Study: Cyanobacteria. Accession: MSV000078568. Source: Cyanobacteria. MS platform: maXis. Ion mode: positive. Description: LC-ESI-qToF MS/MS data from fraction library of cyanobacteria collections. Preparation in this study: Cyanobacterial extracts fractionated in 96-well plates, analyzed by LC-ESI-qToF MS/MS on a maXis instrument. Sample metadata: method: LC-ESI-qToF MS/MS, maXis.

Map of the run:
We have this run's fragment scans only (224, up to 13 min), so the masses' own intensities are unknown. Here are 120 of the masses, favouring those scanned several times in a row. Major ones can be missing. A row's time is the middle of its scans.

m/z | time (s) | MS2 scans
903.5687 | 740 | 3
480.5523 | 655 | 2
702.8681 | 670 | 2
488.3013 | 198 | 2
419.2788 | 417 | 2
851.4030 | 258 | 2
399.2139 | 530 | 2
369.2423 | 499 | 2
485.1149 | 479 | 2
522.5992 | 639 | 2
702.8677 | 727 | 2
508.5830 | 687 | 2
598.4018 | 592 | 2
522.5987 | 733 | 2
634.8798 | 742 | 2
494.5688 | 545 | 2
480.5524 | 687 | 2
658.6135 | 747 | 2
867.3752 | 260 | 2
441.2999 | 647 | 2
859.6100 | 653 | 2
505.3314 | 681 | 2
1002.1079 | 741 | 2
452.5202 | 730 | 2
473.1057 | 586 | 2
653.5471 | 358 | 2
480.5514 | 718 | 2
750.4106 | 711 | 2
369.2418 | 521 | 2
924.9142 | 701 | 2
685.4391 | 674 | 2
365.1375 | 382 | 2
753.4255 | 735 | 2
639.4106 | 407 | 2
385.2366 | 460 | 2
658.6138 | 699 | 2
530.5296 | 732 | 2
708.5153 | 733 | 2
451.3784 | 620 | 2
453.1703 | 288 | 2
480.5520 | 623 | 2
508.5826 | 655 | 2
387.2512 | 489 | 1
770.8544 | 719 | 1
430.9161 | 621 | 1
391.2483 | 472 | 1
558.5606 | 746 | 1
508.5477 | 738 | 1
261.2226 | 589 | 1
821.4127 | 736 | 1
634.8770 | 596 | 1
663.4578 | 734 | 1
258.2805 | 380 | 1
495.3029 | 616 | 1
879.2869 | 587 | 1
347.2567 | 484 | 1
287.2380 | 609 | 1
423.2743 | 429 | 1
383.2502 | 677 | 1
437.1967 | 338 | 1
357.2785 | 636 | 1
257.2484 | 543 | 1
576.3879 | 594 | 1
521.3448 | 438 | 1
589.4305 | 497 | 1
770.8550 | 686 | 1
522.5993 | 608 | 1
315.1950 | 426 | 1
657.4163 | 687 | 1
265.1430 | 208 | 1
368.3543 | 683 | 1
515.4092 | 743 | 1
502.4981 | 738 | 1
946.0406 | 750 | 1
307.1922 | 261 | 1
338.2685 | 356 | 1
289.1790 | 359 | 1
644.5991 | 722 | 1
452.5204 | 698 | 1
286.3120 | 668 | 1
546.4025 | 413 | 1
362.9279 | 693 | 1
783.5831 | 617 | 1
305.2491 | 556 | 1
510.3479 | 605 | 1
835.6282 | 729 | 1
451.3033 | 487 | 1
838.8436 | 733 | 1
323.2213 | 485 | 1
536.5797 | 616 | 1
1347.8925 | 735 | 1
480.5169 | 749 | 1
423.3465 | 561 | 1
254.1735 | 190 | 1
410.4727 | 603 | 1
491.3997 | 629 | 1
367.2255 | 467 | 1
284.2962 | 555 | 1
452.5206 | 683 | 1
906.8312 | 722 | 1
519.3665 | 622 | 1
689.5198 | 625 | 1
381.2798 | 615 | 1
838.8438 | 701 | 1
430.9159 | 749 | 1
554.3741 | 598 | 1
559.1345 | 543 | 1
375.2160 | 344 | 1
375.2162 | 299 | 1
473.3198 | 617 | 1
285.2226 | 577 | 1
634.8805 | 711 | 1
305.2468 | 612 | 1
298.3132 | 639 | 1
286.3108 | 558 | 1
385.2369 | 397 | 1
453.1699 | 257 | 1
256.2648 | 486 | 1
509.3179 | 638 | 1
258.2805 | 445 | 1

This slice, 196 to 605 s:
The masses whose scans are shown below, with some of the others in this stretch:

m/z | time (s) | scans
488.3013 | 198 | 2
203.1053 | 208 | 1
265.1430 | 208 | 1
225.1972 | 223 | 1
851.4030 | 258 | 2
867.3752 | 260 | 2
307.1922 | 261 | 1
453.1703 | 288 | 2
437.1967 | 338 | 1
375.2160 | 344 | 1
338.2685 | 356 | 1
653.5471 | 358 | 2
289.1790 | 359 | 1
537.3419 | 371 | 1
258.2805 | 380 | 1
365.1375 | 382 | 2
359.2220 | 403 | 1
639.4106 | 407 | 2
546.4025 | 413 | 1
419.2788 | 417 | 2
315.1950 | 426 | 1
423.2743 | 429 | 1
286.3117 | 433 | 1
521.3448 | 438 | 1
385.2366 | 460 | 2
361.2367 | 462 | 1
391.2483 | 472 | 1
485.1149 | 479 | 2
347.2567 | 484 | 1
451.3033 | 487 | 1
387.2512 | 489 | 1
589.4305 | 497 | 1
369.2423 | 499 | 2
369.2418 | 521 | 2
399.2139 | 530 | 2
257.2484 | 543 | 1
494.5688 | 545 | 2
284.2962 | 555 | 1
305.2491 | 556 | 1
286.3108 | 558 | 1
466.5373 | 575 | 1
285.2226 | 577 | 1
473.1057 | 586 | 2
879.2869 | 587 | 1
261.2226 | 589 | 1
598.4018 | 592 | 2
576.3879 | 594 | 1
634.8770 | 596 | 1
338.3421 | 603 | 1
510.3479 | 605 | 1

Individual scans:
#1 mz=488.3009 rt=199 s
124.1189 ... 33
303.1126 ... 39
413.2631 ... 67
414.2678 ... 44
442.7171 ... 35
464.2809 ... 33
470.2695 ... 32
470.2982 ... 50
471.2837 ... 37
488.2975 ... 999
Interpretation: Tentative composition C26H43NNaO6+. This scan alone may not settle the call.

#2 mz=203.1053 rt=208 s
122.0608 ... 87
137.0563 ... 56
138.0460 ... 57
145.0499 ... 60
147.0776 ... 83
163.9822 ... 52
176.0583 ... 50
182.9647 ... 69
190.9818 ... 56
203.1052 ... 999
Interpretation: Tentative composition C11H16NaO2+. This ion alone may not settle the call.

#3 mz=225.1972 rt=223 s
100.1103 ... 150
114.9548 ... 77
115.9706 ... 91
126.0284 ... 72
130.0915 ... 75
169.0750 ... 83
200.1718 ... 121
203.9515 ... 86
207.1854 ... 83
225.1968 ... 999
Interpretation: [M+H]+ of C13H24N2O; best candidate, uncertain: Dicyclohexylurea, O=C(NC1CCCCC1)NC1CCCCC1.

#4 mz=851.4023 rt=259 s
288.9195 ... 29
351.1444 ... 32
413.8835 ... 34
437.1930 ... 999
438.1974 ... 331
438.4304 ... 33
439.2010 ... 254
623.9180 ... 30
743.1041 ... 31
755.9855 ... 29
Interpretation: Tentative composition C48H60NaO12+. This scan alone may not settle the call.

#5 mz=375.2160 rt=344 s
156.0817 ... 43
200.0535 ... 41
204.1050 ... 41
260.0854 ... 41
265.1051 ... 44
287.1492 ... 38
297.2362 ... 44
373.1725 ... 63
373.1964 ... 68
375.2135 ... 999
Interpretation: Tentative composition C20H32NaO5+. This ion alone may not settle the call.

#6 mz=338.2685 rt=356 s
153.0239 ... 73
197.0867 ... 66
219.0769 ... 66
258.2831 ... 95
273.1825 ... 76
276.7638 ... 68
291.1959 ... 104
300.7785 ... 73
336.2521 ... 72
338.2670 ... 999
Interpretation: Tentative composition C20H36NO3+. This scan alone may not settle the call.

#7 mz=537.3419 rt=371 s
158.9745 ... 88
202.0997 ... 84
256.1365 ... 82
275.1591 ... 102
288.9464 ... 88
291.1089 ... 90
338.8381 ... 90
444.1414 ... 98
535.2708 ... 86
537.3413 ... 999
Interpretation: The ion is C28H50NaO8+. This ion alone may not settle the call.

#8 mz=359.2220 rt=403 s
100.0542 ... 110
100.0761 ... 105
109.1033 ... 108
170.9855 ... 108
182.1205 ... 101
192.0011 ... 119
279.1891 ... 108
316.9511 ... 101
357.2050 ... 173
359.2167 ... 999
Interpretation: The ion is C20H32NaO4+. This scan alone may not settle the call.

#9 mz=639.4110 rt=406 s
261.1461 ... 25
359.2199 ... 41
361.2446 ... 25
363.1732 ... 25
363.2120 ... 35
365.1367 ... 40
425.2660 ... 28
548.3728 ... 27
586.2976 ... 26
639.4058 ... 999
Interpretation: Tentatively Nonoxynol-9, CCCCCCCCCc1ccc(OCCOCCOCCOCCOCCOCCOCCOCCOCCO)cc1 or a related isomer (C33H60O10, [M+Na]+). This ion alone may not settle the call.
Assigned peaks: 359.2199 C20H32NaO4+ | 363.2120 C19H32NaO5+ | 639.4058 C33H60NaO10+ precursor

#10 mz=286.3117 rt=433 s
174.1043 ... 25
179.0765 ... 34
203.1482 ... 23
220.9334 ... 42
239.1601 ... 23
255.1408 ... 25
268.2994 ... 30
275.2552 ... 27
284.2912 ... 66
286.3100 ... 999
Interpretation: The ion is C18H40NO+. This scan alone may not settle the call.

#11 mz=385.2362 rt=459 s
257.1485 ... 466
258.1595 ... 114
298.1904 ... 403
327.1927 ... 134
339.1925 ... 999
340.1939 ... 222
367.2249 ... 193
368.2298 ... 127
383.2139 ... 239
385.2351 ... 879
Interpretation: Tentative composition C22H34NaO4+.
Assigned peaks: 257.1485 C15H22NaO2+ | 339.1925 C20H28NaO3+ | 367.2249 C22H32NaO3+ | 385.2351 C22H34NaO4+ precursor

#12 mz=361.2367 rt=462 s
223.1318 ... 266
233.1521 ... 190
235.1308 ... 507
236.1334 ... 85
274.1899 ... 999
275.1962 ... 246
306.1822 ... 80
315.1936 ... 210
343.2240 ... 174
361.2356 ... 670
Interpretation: Likely formula C20H34O4 ([M+Na]+, ion C20H34NaO4+).
Assigned peaks: 315.1936 C18H28NaO3+ | 343.2240 C20H32NaO3+ | 361.2356 C20H34NaO4+ precursor

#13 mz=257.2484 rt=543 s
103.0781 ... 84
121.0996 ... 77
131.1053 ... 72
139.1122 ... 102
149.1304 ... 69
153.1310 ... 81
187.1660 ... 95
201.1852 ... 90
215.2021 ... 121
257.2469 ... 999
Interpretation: Tentative composition C16H33O2+.

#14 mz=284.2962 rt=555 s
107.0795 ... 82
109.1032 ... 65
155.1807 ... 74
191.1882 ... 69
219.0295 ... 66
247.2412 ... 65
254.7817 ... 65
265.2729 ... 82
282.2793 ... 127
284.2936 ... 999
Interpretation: Tentative composition C18H38NO+.

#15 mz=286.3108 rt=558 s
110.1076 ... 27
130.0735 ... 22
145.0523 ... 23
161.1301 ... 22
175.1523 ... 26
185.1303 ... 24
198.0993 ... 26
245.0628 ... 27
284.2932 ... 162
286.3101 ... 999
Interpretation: The ion is C18H40NO+. This scan alone may not settle the call.

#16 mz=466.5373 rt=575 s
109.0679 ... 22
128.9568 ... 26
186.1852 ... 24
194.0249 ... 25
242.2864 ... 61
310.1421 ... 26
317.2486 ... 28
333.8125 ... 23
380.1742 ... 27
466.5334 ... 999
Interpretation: Tentative composition C32H68N+. This scan alone may not settle the call.

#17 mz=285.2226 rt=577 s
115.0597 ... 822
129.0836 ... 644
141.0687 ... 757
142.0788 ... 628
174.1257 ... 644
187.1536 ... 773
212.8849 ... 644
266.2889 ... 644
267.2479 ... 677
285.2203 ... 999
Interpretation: Tentative composition C20H29O+. This scan alone may not settle the call. Some main peaks are unassigned, so the spectrum may be mixed.

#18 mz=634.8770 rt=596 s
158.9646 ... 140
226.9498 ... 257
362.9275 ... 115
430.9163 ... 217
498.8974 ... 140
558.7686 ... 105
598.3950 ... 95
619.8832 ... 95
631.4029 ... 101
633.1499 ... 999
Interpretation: Reads as salt cluster ion. This scan alone may not settle the call.

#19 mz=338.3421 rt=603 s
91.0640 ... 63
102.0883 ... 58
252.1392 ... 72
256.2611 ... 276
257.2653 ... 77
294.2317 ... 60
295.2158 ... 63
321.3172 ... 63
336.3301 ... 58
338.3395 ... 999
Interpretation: Tentative composition C22H44NO+.

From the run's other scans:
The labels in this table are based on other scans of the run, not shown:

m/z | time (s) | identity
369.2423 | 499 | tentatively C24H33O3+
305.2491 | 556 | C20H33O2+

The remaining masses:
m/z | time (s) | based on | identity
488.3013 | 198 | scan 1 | tentatively C26H43NNaO6+
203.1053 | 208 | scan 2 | tentatively C11H16NaO2+
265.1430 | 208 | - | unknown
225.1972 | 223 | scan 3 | tentatively Dicyclohexylurea, C13H24N2O [M+H]+, usually a lab contaminant
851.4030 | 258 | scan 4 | tentatively C48H60NaO12+
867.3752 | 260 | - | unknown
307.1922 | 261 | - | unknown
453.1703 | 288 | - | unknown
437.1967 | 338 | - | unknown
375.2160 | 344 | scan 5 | tentatively C20H32NaO5+
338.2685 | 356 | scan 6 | tentatively C20H36NO3+
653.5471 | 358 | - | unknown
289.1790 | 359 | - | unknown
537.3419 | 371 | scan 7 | probably C28H50NaO8+
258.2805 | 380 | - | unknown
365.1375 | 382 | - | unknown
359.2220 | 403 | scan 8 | probably C20H32NaO4+
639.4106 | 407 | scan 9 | tentatively Nonoxynol-9 or an isomer, C33H60O10 [M+Na]+, usually a lab contaminant
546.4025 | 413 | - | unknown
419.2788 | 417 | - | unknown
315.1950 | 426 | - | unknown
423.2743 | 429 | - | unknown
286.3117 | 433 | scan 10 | probably C18H40NO+
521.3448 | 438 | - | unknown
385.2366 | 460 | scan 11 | tentatively C22H34NaO4+
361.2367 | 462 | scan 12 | probably C20H34O4 [M+Na]+
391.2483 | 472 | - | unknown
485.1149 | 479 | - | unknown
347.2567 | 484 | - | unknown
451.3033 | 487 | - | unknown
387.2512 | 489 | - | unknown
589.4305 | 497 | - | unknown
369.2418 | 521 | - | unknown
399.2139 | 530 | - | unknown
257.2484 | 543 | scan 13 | tentatively C16H33O2+
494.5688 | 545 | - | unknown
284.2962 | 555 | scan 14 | tentatively C18H38NO+
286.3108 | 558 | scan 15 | probably C18H40NO+
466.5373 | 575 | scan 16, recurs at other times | tentatively C32H68N+ (perhaps background, or a peak's tail)
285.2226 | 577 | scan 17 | tentatively C20H29O+ (the spectrum may be mixed)
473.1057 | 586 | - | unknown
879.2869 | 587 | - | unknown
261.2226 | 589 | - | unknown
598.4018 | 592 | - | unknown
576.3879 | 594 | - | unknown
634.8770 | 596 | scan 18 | probably a salt cluster ion
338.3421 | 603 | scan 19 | tentatively C22H44NO+
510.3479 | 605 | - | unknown